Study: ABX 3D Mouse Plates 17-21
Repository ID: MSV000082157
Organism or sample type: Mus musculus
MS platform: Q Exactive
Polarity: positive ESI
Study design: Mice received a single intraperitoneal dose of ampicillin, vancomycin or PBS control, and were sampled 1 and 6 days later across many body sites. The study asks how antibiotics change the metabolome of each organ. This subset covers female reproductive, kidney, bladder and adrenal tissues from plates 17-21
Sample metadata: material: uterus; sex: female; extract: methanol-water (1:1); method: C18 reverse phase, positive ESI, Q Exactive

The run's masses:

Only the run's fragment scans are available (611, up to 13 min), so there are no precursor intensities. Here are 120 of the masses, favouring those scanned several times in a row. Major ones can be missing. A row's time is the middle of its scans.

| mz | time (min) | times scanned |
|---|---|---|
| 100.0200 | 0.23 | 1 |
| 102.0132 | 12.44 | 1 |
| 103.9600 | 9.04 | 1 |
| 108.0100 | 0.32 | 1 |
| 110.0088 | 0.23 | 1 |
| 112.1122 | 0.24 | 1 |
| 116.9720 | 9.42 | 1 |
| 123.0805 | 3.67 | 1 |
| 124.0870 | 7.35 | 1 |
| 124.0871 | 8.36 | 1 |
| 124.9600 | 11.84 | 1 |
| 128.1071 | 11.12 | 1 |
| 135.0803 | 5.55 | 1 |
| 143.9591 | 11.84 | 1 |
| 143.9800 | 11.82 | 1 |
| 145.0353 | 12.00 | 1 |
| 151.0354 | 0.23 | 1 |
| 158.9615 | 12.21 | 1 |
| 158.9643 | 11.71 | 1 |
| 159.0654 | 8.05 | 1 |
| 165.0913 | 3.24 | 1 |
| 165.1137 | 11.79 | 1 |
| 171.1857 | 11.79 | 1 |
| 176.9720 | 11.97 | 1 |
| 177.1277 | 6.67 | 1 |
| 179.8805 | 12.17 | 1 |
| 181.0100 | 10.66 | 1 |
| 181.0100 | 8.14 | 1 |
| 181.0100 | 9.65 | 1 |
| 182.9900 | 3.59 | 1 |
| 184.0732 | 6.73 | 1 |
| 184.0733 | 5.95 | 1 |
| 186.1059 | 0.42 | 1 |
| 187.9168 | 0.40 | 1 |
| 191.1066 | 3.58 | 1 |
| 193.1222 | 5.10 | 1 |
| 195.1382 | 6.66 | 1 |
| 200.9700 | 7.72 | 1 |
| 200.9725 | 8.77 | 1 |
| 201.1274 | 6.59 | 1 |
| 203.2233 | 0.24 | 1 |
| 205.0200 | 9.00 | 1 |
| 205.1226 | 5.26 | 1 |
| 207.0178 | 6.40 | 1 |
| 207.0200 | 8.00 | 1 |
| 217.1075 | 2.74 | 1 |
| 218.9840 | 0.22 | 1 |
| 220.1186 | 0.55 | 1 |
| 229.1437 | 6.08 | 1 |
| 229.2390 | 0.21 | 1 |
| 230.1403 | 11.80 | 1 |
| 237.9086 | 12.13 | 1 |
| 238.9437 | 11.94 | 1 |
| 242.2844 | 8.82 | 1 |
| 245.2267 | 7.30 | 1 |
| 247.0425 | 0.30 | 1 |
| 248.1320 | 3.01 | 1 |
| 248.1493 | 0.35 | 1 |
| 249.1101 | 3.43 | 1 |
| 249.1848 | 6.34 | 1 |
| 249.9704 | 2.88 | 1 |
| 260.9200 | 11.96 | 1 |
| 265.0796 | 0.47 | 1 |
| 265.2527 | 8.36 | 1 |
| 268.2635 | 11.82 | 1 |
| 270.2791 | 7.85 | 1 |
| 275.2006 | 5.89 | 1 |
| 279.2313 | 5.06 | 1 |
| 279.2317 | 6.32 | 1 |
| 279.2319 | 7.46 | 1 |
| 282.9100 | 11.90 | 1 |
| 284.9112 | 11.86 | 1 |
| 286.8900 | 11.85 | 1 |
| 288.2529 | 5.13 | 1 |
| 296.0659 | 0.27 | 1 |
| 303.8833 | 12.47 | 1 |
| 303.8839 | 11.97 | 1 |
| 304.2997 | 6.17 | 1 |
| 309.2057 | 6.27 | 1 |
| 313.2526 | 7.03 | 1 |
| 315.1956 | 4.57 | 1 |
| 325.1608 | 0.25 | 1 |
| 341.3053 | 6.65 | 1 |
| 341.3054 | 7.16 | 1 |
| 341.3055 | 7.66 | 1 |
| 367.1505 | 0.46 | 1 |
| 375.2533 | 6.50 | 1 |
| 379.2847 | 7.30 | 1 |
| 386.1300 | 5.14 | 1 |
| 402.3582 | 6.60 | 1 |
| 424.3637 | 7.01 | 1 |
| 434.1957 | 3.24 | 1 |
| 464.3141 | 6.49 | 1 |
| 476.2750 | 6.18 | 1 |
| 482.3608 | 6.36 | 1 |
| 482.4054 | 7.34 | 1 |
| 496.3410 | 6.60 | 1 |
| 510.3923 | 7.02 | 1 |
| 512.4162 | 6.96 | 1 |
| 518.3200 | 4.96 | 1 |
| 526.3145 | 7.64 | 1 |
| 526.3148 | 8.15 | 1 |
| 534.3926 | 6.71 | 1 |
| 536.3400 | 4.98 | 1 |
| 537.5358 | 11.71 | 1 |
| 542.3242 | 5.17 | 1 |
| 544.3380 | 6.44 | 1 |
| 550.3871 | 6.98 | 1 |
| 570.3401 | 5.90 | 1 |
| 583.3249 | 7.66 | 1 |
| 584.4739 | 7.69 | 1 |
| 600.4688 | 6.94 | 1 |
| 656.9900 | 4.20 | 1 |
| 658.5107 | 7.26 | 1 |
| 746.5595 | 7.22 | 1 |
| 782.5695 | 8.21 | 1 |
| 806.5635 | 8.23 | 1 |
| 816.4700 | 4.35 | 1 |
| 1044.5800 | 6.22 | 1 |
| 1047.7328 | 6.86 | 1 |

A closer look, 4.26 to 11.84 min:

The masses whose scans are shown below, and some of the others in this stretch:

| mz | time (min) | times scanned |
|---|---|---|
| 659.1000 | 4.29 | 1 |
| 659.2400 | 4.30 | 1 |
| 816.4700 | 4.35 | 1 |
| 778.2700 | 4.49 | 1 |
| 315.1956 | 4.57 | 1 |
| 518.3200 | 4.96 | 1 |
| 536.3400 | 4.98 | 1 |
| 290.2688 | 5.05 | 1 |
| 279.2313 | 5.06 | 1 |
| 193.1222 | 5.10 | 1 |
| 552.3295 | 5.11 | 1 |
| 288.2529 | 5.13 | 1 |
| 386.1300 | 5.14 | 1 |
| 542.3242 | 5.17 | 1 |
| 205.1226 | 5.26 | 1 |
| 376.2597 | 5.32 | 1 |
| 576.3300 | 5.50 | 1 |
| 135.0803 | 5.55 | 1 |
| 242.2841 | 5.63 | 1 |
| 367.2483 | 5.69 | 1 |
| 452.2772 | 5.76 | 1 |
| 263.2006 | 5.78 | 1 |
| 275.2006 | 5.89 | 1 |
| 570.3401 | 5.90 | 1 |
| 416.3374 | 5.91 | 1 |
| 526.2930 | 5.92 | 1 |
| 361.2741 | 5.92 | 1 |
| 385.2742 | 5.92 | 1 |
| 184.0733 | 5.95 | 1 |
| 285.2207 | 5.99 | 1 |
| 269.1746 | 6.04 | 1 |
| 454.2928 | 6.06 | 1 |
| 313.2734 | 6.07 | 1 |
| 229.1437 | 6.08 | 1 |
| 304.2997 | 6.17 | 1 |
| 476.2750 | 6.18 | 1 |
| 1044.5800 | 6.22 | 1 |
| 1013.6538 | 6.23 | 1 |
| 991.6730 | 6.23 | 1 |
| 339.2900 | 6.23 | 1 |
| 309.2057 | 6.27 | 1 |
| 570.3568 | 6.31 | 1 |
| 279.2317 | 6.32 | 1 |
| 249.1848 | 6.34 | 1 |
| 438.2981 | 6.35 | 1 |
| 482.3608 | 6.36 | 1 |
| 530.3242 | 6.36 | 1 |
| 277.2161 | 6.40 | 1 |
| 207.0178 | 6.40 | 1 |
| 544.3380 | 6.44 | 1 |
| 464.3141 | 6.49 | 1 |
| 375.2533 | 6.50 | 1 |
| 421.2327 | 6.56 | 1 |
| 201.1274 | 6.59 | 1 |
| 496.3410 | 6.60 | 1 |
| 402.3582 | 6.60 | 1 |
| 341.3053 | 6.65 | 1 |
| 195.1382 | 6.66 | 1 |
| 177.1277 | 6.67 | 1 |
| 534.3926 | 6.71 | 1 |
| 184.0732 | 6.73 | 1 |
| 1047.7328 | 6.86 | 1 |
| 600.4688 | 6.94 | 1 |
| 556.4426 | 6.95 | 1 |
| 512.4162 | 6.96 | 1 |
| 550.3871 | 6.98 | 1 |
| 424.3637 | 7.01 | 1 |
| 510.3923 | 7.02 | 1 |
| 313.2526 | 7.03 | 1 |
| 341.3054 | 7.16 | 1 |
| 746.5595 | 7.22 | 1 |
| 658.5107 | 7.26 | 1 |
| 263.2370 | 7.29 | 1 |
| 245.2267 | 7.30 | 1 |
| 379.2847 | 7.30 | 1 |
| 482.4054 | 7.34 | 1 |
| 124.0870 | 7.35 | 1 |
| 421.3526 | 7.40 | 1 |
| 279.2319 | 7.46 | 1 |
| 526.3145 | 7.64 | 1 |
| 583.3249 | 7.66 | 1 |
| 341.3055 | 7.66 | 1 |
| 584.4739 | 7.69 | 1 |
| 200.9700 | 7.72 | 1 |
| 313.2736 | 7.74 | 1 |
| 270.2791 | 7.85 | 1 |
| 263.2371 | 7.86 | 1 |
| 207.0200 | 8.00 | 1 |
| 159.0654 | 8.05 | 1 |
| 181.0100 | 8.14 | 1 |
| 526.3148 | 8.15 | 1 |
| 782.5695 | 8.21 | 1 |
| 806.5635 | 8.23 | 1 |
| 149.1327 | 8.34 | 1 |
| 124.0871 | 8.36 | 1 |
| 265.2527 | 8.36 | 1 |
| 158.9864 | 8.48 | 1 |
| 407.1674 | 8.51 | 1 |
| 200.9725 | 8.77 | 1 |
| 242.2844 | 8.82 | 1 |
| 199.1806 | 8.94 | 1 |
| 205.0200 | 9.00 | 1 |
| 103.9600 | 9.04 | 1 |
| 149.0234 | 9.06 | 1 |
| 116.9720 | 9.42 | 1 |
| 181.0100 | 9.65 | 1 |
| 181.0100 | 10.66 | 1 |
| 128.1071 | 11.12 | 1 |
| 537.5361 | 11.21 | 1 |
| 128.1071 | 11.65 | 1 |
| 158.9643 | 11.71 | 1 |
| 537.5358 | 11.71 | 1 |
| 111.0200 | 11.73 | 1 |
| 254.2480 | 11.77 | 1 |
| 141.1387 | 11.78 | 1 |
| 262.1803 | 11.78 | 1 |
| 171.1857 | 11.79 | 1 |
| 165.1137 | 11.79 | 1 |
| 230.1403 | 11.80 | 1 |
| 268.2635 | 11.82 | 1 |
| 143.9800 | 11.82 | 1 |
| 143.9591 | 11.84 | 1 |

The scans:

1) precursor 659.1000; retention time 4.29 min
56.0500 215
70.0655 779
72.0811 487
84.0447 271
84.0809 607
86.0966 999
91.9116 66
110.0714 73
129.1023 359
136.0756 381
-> Ranked ion formulas (unconfirmed): C28H23N2O17+ 0.20. By mass alone: 136.0756 C8H10NO+, 129.1023 C6H13N2O+, 110.0714 C5H8N3+, 86.0966 C5H12N+, 84.0809 C5H10N+, 84.0447 C4H6NO+, 72.0811 C4H10N+, 70.0655 C4H8N+, 56.0500 C3H6N+.

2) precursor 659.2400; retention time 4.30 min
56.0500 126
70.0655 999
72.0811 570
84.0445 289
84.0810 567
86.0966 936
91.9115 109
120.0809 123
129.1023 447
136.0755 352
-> By mass alone: 136.0755 C8H10NO+, 129.1023 C6H13N2O+, 120.0809 C8H10N+, 86.0966 C5H12N+, 84.0810 C5H10N+, 84.0445 C4H6NO+, 72.0811 C4H10N+, 70.0655 C4H8N+, 56.0500 C3H6N+.

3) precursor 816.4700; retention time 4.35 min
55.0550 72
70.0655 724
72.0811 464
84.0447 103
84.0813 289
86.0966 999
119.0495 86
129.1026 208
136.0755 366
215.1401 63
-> By mass alone: 136.0755 C8H10NO+, 129.1026 C6H13N2O+, 86.0966 C5H12N+, 84.0813 C5H10N+, 84.0447 C4H6NO+, 72.0811 C4H10N+, 70.0655 C4H8N+.

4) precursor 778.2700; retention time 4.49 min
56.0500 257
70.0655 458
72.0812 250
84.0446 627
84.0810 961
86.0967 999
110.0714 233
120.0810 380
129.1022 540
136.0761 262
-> By mass alone: 136.0761 C8H10NO+, 129.1022 C6H13N2O+, 120.0810 C8H10N+, 110.0714 C5H8N3+, 86.0967 C5H12N+, 84.0810 C5H10N+, 84.0446 C4H6NO+, 72.0812 C4H10N+, 70.0655 C4H8N+, 56.0500 C3H6N+.

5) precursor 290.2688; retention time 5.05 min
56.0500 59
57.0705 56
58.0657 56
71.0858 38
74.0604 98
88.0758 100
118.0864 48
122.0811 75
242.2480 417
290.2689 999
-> Ion formula C16H36NO3+; adduct and structure open. (p = 0.99). Class: Organonitrogen compounds.
Peak assignments:
- 56.0500 C3H6N+
- 57.0705 C4H9+
- 58.0657 C3H8N+
- 71.0858 C5H11+
- 74.0604 C3H8NO+
- 88.0758 C4H10NO+
- 118.0864 C5H12NO2+
- 122.0811 C4H12NO3+
- 242.2480 C15H32NO+
- 290.2689 precursor

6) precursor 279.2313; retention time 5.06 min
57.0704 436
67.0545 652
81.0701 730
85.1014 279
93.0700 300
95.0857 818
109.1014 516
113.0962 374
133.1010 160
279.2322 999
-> Ion formula C18H31O2+; adduct and structure open. (p = 1.00).
Peak assignments:
- 57.0704 C4H9+
- 67.0545 C5H7+
- 81.0701 C6H9+
- 85.1014 C6H13+
- 93.0700 C7H9+
- 95.0857 C7H11+
- 109.1014 C8H13+
- 113.0962 C7H13O+
- 133.1010 C10H13+
- 279.2322 precursor

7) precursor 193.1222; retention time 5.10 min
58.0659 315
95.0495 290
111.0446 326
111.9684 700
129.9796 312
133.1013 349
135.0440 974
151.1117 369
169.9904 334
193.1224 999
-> Ion formula C12H17O2+; adduct and structure open. (p = 0.99).
Peak assignments:
- 95.0495 C6H7O+
- 111.0446 C6H7O2+
- 133.1013 C10H13+
- 135.0440 C8H7O2+
- 151.1117 C10H15O+
- 193.1224 precursor

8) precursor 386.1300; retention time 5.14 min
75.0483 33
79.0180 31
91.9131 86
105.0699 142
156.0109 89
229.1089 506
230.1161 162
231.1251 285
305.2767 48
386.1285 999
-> Ion C18H20N5O3S+, likely [M+H]+ of C18H19N5O3S; structure open. (p = 0.94).
Peak assignments:
- 79.0180 C5H3O+
- 105.0699 C8H9+
- 156.0109 C6H6NO2S+
- 229.1089 C12H13N4O+
- 230.1161 C12H14N4O+•
- 231.1251 C12H15N4O+
- 386.1285 precursor

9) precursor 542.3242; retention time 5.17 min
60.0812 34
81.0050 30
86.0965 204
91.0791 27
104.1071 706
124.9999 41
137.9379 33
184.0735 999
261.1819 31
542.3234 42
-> [M+H]+ of LPC 20:5, C28H48NO7P (rule-based lipid annotation).
Peak assignments:
- 86.0965 C5H12N+
- 104.1071 C5H14NO+
- 124.9999 C2H6O4P+
- 184.0735 C5H15NO4P+
- 542.3234 precursor

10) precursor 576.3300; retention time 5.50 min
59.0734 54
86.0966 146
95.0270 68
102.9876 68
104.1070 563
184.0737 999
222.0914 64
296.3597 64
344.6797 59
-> Ion C28H51NO9P+, likely [M+H]+ of C28H50NO9P; structure open. (p = 0.94).
Peak assignments:
- 86.0966 C5H12N+
- 104.1070 C5H14NO+
- 184.0737 C5H15NO4P+
- 222.0914 C15H12NO+

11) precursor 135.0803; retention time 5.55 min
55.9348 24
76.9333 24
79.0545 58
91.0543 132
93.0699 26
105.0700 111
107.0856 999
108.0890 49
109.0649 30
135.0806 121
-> Ion formula C9H11O+; adduct and structure open. (p = 1.00). Class: Benzene and substituted derivatives.
Peak assignments:
- 79.0545 C6H7+
- 91.0543 C7H7+
- 105.0700 C8H9+
- 107.0856 C8H11+
- 135.0806 precursor

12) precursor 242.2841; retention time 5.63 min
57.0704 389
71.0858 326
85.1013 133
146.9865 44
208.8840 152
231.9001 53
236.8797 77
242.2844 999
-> Ion formula C16H36N+; adduct and structure open. (p = 1.00). Class: Organonitrogen compounds.
Peak assignments:
- 57.0704 C4H9+
- 71.0858 C5H11+
- 85.1013 C6H13+
- 242.2844 precursor

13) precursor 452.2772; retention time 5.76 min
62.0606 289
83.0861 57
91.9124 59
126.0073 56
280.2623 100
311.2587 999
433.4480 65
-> [M+H]+ of LPE 16:1, C21H42NO7P (rule-based lipid annotation).
Peak assignments:
- 62.0606 C2H8NO+
- 83.0861 C6H11+
- 311.2587 C19H35O3+

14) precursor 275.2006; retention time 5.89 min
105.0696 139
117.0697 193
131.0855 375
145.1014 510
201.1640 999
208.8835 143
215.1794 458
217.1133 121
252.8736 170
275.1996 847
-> Ion formula C18H27O2+; adduct and structure open. (p = 0.99).
Peak assignments:
- 105.0696 C8H9+
- 117.0697 C9H9+
- 131.0855 C10H11+
- 145.1014 C11H13+
- 201.1640 C15H21+
- 215.1794 C16H23+
- 275.1996 precursor

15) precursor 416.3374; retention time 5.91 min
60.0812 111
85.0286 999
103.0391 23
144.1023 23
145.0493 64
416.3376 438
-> [M+H]+ of CAR 16:0;O, C23H45NO5 (rule-based lipid annotation).
Peak assignments:
- 60.0812 C3H10N+
- 85.0286 C4H5O2+
- 145.0493 C6H9O4+
- 416.3376 precursor

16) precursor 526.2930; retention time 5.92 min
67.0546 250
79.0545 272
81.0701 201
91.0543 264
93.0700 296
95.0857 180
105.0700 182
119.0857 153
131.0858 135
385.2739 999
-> LPE 22:6, C27H44NO7P, [M+H]+; lysophosphatidylethanolamine by its class-specific fragments.
Peak assignments:
- 67.0546 C5H7+
- 79.0545 C6H7+
- 81.0701 C6H9+
- 91.0543 C7H7+
- 93.0700 C7H9+
- 95.0857 C7H11+
- 105.0700 C8H9+
- 119.0857 C9H11+
- 131.0858 C10H11+
- 385.2739 C25H37O3+

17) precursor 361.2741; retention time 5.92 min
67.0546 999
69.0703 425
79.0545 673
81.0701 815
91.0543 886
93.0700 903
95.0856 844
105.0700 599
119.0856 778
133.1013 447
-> Ion formula C23H37O3+; adduct and structure open. (p = 1.00).
Peak assignments:
- 67.0546 C5H7+
- 69.0703 C5H9+
- 79.0545 C6H7+
- 81.0701 C6H9+
- 91.0543 C7H7+
- 93.0700 C7H9+
- 95.0856 C7H11+
- 105.0700 C8H9+
- 119.0856 C9H11+
- 133.1013 C10H13+

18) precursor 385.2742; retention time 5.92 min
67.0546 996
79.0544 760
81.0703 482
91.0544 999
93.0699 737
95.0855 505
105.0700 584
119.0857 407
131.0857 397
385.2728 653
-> Ion formula C25H37O3+; adduct and structure open. (p = 0.99).
Peak assignments:
- 67.0546 C5H7+
- 79.0544 C6H7+
- 81.0703 C6H9+
- 91.0544 C7H7+
- 93.0699 C7H9+
- 95.0855 C7H11+
- 105.0700 C8H9+
- 119.0857 C9H11+
- 131.0857 C10H11+
- 385.2728 precursor

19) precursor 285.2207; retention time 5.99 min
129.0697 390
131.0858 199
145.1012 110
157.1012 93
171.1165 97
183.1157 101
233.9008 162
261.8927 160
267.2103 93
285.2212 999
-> Ion formula probably C20H29O+. (p = 0.77).
Peak assignments:
- 129.0697 C10H9+
- 131.0858 C10H11+
- 145.1012 C11H13+
- 157.1012 C12H13+
- 171.1165 C13H15+
- 267.2103 C20H27+
- 285.2212 precursor

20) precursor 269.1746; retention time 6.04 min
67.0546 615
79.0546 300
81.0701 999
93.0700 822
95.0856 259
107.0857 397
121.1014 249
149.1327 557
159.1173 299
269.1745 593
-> Ion formula C15H25O4+; adduct and structure open. (p = 1.00).
Peak assignments:
- 67.0546 C5H7+
- 79.0546 C6H7+
- 81.0701 C6H9+
- 93.0700 C7H9+
- 95.0856 C7H11+
- 107.0857 C8H11+
- 121.1014 C9H13+
- 149.1327 C11H17+
- 159.1173 C12H15+
- 269.1745 precursor

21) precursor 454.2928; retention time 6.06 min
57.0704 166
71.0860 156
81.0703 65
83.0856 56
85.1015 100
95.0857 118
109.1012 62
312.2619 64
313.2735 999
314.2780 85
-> Fragments are those of a lysophosphatidylethanolamine. Mass fits LPE 16:0, C21H44NO7P, as [M+H]+.
Peak assignments:
- 57.0704 C4H9+
- 71.0860 C5H11+
- 81.0703 C6H9+
- 83.0856 C6H11+
- 85.1015 C6H13+
- 95.0857 C7H11+
- 109.1012 C8H13+
- 313.2735 C19H37O3+

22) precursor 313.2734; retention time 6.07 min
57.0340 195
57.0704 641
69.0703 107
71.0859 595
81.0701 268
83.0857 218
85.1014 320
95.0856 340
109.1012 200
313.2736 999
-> Ion formula C19H37O3+; adduct and structure open. (p = 1.00). Class: Glycerolipids. May be an in-source fragment.
Peak assignments:
- 57.0340 C3H5O+
- 57.0704 C4H9+
- 69.0703 C5H9+
- 71.0859 C5H11+
- 81.0701 C6H9+
- 83.0857 C6H11+
- 85.1014 C6H13+
- 95.0856 C7H11+
- 109.1012 C8H13+
- 313.2736 precursor

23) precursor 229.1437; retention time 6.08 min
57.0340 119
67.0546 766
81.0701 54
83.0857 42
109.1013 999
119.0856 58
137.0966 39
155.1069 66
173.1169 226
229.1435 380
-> Ion C12H21O4+, likely [M+H]+ of C12H20O4; structure open. (p = 0.98).
Peak assignments:
- 57.0340 C3H5O+
- 67.0546 C5H7+
- 81.0701 C6H9+
- 83.0857 C6H11+
- 109.1013 C8H13+
- 119.0856 C9H11+
- 155.1069 C9H15O2+
- 173.1169 C9H17O3+
- 229.1435 precursor

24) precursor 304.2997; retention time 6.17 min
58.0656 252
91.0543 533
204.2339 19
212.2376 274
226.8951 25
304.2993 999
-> Benzododecinium, CCCCCCCCCCCC[N+](C)(C)Cc1ccccc1 or a close isomer (C21H38N, [M]+). (p = 0.97).
Peak assignments:
- 58.0656 C3H8N+
- 91.0543 C7H7+
- 212.2376 C14H30N+
- 304.2993 precursor

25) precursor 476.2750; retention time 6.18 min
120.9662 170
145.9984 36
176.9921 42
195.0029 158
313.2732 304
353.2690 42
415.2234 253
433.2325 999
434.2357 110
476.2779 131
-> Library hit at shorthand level: LPE 16:0 | C21H44NO7P | [M+Na]+. Branching and the place of the chain on the backbone are not determined. Class: lysophosphatidylethanolamine.
Peak assignments:
- 145.9984 C2H6NNaO3P+
- 176.9921 C3H7NaO5P+
- 195.0029 C3H9NaO6P+
- 313.2732 C19H37O3+
- 415.2234 C19H37NaO6P+
- 433.2325 C19H39NaO7P+
- 476.2779 precursor

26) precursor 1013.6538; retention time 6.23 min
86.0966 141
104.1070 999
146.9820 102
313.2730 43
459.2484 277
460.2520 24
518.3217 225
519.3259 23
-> Ion formula C48H100N2NaO14P2+; adduct and structure open. (p = 0.99).
Peak assignments:
- 86.0966 C5H12N+
- 104.1070 C5H14NO+
- 146.9820 C2H5NaO4P+
- 313.2730 C19H37O3+
- 518.3217 C24H50NNaO7P+

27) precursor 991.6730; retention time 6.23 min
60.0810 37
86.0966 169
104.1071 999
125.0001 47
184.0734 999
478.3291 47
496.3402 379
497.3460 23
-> Ion formula C48H101N2O14P2+; adduct and structure open. (p = 0.98). Class: Glycerophospholipids.
Peak assignments:
- 86.0966 C5H12N+
- 104.1071 C5H14NO+
- 125.0001 C2H6O4P+
- 184.0734 C5H15NO4P+
- 478.3291 C24H49NO6P+
- 496.3402 C24H51NO7P+

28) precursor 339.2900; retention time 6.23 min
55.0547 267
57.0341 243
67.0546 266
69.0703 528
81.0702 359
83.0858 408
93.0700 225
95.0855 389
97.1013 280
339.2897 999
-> Ion C21H39O3+, likely [M+H-H2O]+ of C21H40O4; structure open. (p = 0.98). Class: Glycerolipids.
Peak assignments:
- 55.0547 C4H7+
- 57.0341 C3H5O+
- 67.0546 C5H7+
- 69.0703 C5H9+
- 81.0702 C6H9+
- 83.0858 C6H11+
- 93.0700 C7H9+
- 95.0855 C7H11+
- 97.1013 C7H13+
- 339.2897 precursor

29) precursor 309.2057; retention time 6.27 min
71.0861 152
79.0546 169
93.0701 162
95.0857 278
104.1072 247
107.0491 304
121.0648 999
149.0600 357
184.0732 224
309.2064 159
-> Ion formula probably C18H29O4+. Another ion of the same compound would help confirm this. (p = 0.62).
Peak assignments:
- 71.0861 C5H11+
- 79.0546 C6H7+
- 93.0701 C7H9+
- 95.0857 C7H11+
- 107.0491 C7H7O+
- 121.0648 C8H9O+
- 149.0600 C9H9O2+
- 309.2064 precursor

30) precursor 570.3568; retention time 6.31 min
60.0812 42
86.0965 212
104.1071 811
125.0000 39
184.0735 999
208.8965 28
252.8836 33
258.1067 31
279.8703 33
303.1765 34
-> Level 3: LPC 22:5 | C30H52NO7P | [M+H]+. The chain is known only by its carbons and double bonds.
Peak assignments:
- 60.0812 C3H10N+
- 86.0965 C5H12N+
- 104.1071 C5H14NO+
- 184.0735 C5H15NO4P+

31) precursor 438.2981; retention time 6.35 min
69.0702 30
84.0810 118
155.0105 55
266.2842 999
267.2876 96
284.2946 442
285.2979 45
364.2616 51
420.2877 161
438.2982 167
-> LPE O-16:1, C21H44NO6P, [M+H]+ (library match). The chain is known only by its carbons and double bonds.
Peak assignments:
- 84.0810 C5H10N+
- 155.0105 C3H8O5P+
- 266.2842 C18H36N+
- 284.2946 C18H38NO+
- 364.2616 C18H39NO4P+
- 420.2877 C21H43NO5P+
- 438.2982 precursor

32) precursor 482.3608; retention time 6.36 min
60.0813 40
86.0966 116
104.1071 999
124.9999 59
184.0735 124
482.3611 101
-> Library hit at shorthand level: LPC O-16:0 | C24H52NO6P | [M+H]+. Branching and the place of the chain on the backbone are not determined. Belongs to ether lysophosphatidylcholine.
Peak assignments:
- 60.0813 C3H10N+
- 86.0966 C5H12N+
- 104.1071 C5H14NO+
- 124.9999 C2H6O4P+
- 184.0735 C5H15NO4P+
- 482.3611 precursor

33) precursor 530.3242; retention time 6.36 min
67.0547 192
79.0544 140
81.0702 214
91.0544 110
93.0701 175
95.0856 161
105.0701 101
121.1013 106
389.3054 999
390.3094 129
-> [M+H]+ of LPE 22:4, C27H48NO7P (rule-based lipid annotation). The chain is known only by its carbons and double bonds.
Peak assignments:
- 67.0547 C5H7+
- 79.0544 C6H7+
- 81.0702 C6H9+
- 91.0544 C7H7+
- 93.0701 C7H9+
- 95.0856 C7H11+
- 105.0701 C8H9+
- 121.1013 C9H13+
- 389.3054 C25H41O3+

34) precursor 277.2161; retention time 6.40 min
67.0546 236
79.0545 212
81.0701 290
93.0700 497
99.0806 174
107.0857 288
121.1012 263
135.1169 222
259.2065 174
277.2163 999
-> Ion formula C18H29O2+; adduct and structure open. (p = 1.00). Class: Fatty Acyls.
Peak assignments:
- 67.0546 C5H7+
- 79.0545 C6H7+
- 81.0701 C6H9+
- 93.0700 C7H9+
- 99.0806 C6H11O+
- 107.0857 C8H11+
- 121.1012 C9H13+
- 135.1169 C10H15+
- 259.2065 C18H27O+
- 277.2163 precursor

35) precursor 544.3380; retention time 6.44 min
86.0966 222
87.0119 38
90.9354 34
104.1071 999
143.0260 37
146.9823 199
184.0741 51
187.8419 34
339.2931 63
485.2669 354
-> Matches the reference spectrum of LPC 18:1: C26H52NO7P, ion [M+Na]+. Double-bond position and branching are not determined. Belongs to lysophosphatidylcholine.
Peak assignments:
- 86.0966 C5H12N+
- 104.1071 C5H14NO+
- 146.9823 C2H5NaO4P+

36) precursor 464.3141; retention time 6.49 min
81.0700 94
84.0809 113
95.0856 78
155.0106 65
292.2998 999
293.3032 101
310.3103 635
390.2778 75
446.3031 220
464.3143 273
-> Ion C23H47NO6P+, likely [M+H]+ of C23H46NO6P; structure open. (p = 0.98).
Ranked candidates for C23H46NO6P [M+H]+:
- CCCCCC=CCC=CCCCCCCCCNCCOP(=O)(O)OCC(O)CO (in silico), p=0.13
- none of these, p=0.87
Peak assignments:
- 81.0700 C6H9+
- 84.0809 C5H10N+
- 95.0856 C7H11+
- 155.0106 C3H8O5P+
- 292.2998 C20H38N+
- 310.3103 C20H40NO+
- 390.2778 C20H41NO4P+
- 446.3031 C23H45NO5P+
- 464.3143 precursor

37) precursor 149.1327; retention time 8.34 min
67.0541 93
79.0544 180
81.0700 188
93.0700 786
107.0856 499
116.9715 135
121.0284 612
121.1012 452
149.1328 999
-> Ion formula C11H17+; adduct and structure open. (p = 1.00).
Peak assignments:
- 67.0541 C5H7+
- 79.0544 C6H7+
- 81.0700 C6H9+
- 93.0700 C7H9+
- 107.0856 C8H11+
- 121.1012 C9H13+
- 149.1328 precursor

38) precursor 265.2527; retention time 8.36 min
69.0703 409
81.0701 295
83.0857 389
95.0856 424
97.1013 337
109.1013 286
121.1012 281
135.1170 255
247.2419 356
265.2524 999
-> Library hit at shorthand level: FA 18:1 | C18H34O2 | [M+H-H2O]+. Double-bond position and branching are not determined.
Peak assignments:
- 69.0703 C5H9+
- 81.0701 C6H9+
- 83.0857 C6H11+
- 95.0856 C7H11+
- 97.1013 C7H13+
- 109.1013 C8H13+
- 121.1012 C9H13+
- 135.1170 C10H15+
- 247.2419 C18H31+
- 265.2524 precursor

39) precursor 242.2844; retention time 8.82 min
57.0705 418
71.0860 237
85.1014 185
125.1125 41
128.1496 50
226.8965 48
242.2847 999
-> Ion formula C16H36N+; adduct and structure open. (p = 1.00). Class: Organonitrogen compounds.
Peak assignments:
- 57.0705 C4H9+
- 71.0860 C5H11+
- 85.1014 C6H13+
- 242.2847 precursor

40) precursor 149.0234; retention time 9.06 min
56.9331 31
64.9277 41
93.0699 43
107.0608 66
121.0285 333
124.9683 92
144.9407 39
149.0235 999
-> Ion formula C8H5O3+; adduct and structure open. (p = 0.92).
Peak assignments:
- 121.0285 C7H5O2+
- 149.0235 precursor

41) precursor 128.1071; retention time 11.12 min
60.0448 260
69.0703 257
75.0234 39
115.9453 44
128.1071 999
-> Ion C7H14NO+, likely [M+H]+ of C7H13NO; structure open. (p = 0.91).
Ranked candidates for C7H13NO [M+H]+:
- N-cyclopentylacetamide, CC(=O)NC1CCCC1, p=0.07
- 2-(pent-3-en-2-ylamino)acetaldehyde, CC=CC(C)NCC=O, p=0.03
- none of these, p=0.90
Peak assignments:
- 60.0448 C2H6NO+
- 69.0703 C5H9+
- 128.1071 precursor

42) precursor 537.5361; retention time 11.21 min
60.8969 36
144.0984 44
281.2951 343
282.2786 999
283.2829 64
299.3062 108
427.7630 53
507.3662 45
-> Ion C34H69N2O2+, likely [M+H]+ of C34H68N2O2; structure open. (p = 0.99). Class: Fatty Acyls.
Ranked candidates for C34H68N2O2 [M+H]+:
- N-[2-(hexadecanoylamino)ethyl]hexadecanamide, CCCCCCCCCCCCCCCC(=O)NCCNC(=O)CCCCCCCCCCCCCCC, p=0.57
- none of these, p=0.43
Peak assignments:
- 281.2951 C18H37N2+
- 282.2786 C18H36NO+
- 299.3062 C18H39N2O+

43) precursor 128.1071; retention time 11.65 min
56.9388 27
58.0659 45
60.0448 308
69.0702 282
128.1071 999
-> Ion formula C7H14NO+; adduct and structure open. (p = 1.00).
Ranked candidates for C7H13NO [M+H]+:
- N-cyclopentylacetamide, CC(=O)NC1CCCC1, p=0.17
- 2,4,4-trimethyl-5,6-dihydro-1,3-oxazine, CC1=NC(C)(C)CCO1, p=0.04
- none of these, p=0.79
Peak assignments:
- 58.0659 C3H8N+
- 60.0448 C2H6NO+
- 69.0702 C5H9+
- 128.1071 precursor

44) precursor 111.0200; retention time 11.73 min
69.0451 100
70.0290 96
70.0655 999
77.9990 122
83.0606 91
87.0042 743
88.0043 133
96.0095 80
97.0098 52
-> Unassigned.

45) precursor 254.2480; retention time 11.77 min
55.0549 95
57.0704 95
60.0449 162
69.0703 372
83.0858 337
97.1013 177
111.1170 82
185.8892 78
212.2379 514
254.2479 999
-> Ion formula C16H32NO+; adduct and structure open. (p = 1.00).
Peak assignments:
- 55.0549 C4H7+
- 57.0704 C4H9+
- 60.0449 C2H6NO+
- 69.0703 C5H9+
- 83.0858 C6H11+
- 97.1013 C7H13+
- 111.1170 C8H15+
- 212.2379 C14H30N+
- 254.2479 precursor

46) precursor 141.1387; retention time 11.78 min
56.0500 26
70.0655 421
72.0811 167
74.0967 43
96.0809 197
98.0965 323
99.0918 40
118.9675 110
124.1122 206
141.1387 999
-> Ion C8H17N2+, likely [M+H]+ of C8H16N2; structure open. (p = 0.73).
Peak assignments:
- 56.0500 C3H6N+
- 70.0655 C4H8N+
- 72.0811 C4H10N+
- 74.0967 C4H12N+
- 96.0809 C6H10N+
- 98.0965 C6H12N+
- 99.0918 C5H11N2+
- 124.1122 C8H14N+
- 141.1387 precursor

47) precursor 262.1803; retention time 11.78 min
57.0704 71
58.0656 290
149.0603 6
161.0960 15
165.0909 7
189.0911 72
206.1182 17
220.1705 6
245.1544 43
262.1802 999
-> Ion formula C16H24NO2+; adduct and structure open. (p = 1.00).
Peak assignments:
- 57.0704 C4H9+
- 58.0656 C3H8N+
- 161.0960 C11H13O+
- 189.0911 C12H13O2+
- 206.1182 C12H16NO2+
- 245.1544 C16H21O2+
- 262.1802 precursor

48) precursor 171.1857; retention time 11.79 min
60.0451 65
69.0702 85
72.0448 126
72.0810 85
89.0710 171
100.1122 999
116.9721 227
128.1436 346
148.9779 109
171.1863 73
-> Ion formula C10H23N2+; adduct and structure open. (p = 0.98).
Peak assignments:
- 69.0702 C5H9+
- 72.0810 C4H10N+
- 100.1122 C6H14N+
- 128.1436 C8H18N+
- 171.1863 precursor

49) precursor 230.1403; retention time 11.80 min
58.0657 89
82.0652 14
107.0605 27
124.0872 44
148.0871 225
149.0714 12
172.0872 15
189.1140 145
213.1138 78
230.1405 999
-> Ion formula C12H16N5+; adduct and structure open. (p = 1.00). Class: Diazines.
Peak assignments:
- 58.0657 C3H8N+
- 82.0652 C5H8N+
- 107.0605 C6H7N2+
- 124.0872 C6H10N3+
- 148.0871 C8H10N3+
- 172.0872 C10H10N3+
- 189.1140 C10H13N4+
- 213.1138 C12H13N4+
- 230.1405 precursor

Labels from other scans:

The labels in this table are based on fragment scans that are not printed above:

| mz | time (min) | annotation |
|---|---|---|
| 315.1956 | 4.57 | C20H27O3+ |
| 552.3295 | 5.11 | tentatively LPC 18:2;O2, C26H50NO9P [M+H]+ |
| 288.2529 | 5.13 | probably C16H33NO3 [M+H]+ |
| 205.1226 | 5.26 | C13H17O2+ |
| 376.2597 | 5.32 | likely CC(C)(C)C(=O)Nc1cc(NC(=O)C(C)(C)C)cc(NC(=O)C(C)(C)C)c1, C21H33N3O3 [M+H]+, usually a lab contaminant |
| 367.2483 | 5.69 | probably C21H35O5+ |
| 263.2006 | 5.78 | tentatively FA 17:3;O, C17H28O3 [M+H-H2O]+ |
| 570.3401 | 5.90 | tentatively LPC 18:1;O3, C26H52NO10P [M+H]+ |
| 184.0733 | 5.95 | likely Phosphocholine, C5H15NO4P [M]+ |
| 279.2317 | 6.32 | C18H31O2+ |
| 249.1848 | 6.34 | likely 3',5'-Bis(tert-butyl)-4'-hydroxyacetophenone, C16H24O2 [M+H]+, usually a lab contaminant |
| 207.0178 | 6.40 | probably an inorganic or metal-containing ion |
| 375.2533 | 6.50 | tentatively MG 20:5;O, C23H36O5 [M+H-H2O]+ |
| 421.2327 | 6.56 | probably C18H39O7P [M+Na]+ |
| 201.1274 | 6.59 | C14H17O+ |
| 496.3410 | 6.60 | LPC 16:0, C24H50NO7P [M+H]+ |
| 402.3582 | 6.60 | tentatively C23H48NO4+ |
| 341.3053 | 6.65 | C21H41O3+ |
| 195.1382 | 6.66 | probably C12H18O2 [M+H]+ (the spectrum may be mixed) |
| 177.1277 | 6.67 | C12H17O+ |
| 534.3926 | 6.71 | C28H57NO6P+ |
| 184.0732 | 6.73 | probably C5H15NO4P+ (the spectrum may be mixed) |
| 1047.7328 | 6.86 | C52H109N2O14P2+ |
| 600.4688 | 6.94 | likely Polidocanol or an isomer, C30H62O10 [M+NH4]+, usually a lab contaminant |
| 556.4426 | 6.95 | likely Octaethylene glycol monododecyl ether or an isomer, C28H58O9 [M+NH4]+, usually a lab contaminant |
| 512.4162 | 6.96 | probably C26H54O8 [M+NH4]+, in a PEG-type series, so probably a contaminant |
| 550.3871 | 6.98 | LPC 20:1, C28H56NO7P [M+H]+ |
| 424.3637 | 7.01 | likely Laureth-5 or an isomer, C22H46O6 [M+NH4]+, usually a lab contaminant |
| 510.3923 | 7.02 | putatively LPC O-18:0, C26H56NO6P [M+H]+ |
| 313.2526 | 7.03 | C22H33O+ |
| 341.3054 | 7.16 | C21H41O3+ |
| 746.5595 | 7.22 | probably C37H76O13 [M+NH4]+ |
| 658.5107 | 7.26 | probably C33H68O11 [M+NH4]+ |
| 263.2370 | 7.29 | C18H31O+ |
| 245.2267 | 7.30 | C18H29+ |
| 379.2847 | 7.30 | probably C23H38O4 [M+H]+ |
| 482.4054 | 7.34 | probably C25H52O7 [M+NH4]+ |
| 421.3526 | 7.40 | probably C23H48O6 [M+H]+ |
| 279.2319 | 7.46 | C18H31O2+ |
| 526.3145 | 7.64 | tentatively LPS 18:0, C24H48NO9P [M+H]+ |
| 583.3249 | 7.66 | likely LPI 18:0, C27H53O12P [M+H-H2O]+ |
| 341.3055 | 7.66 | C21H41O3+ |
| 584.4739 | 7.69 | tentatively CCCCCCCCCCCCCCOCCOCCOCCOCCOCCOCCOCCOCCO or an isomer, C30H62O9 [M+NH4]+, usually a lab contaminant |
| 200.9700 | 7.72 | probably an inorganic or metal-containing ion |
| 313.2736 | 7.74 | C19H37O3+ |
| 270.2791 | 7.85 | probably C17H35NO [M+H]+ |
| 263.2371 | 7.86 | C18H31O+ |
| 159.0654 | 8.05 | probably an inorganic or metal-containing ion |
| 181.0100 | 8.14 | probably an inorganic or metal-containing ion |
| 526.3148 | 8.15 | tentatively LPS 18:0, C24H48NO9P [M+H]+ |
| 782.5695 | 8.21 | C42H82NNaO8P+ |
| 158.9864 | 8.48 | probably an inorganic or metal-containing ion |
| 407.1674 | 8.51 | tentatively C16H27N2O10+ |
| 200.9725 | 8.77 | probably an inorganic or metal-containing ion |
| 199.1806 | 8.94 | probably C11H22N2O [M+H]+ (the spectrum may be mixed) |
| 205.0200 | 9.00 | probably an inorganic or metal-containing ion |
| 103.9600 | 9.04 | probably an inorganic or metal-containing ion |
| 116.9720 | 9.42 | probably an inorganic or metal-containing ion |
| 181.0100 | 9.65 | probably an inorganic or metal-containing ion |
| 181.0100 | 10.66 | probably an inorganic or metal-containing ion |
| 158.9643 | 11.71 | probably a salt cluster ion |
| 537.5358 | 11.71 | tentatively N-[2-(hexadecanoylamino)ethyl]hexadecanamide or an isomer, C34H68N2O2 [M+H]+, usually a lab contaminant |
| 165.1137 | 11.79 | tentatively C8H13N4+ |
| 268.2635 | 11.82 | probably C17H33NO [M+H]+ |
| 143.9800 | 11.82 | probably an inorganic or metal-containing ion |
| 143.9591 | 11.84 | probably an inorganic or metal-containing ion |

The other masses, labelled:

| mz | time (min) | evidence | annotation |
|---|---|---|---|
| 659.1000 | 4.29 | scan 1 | not assigned |
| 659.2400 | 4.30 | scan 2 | not assigned |
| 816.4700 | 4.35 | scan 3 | not assigned |
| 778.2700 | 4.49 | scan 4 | not assigned |
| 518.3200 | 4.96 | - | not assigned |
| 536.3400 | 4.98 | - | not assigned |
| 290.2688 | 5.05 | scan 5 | C16H36NO3+ |
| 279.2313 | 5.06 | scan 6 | C18H31O2+ |
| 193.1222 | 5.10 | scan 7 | C12H17O2+ |
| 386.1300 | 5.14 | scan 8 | probably C18H19N5O3S [M+H]+ |
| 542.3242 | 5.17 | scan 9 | LPC 20:5, C28H48NO7P [M+H]+ |
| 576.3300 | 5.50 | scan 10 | probably C28H50NO9P [M+H]+ |
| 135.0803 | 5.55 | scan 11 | C9H11O+ |
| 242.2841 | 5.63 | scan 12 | C16H36N+ |
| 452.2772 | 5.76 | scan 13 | LPE 16:1, C21H42NO7P [M+H]+ |
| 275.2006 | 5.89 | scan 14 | C18H27O2+ |
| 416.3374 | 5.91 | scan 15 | CAR 16:0;O, C23H45NO5 [M+H]+ |
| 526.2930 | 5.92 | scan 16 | LPE 22:6, C27H44NO7P [M+H]+ |
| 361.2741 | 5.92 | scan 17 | C23H37O3+ |
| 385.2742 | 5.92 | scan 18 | C25H37O3+ |
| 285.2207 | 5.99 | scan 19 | tentatively C20H29O+ |
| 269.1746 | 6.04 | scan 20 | C15H25O4+ |
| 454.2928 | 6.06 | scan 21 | LPE 16:0, C21H44NO7P [M+H]+ |
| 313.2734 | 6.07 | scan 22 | C19H37O3+ |
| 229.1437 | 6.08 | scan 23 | probably C12H20O4 [M+H]+ |
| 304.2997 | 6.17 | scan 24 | Benzododecinium or an isomer, C21H38N [M]+, usually a lab contaminant |
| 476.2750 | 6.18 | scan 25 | putatively LPE 16:0, C21H44NO7P [M+Na]+ |
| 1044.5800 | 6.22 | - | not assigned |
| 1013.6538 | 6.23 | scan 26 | C48H100N2NaO14P2+ |
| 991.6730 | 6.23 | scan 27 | C48H101N2O14P2+ |
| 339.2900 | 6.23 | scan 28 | probably C21H40O4 [M+H-H2O]+ |
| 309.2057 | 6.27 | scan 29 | tentatively C18H29O4+ |
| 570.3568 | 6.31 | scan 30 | LPC 22:5, C30H52NO7P [M+H]+ |
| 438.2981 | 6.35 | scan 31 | putatively LPE O-16:1, C21H44NO6P [M+H]+ |
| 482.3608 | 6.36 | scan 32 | putatively LPC O-16:0, C24H52NO6P [M+H]+ |
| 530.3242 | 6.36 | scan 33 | LPE 22:4, C27H48NO7P [M+H]+ |
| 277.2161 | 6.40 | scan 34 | C18H29O2+ |
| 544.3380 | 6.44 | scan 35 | putatively LPC 18:1, C26H52NO7P [M+Na]+ |
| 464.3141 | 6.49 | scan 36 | probably C23H46NO6P [M+H]+ |
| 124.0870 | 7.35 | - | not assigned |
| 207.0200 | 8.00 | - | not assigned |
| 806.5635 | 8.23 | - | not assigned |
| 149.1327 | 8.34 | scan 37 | C11H17+ |
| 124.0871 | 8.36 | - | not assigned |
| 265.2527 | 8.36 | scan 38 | putatively FA 18:1, C18H34O2 [M+H-H2O]+ |
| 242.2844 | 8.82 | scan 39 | C16H36N+ |
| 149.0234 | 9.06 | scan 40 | C8H5O3+ |
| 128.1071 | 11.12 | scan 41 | probably C7H13NO [M+H]+ |
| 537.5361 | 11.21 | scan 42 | probably C34H68N2O2 [M+H]+ |
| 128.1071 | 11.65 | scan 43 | C7H14NO+ |
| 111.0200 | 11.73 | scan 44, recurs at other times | not assigned (perhaps background, or a peak's tail) |
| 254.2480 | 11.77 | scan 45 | C16H32NO+ |
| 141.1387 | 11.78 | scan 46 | probably C8H16N2 [M+H]+ |
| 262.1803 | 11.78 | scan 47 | C16H24NO2+ |
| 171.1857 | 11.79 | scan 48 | C10H23N2+ |
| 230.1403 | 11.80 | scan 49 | C12H16N5+ |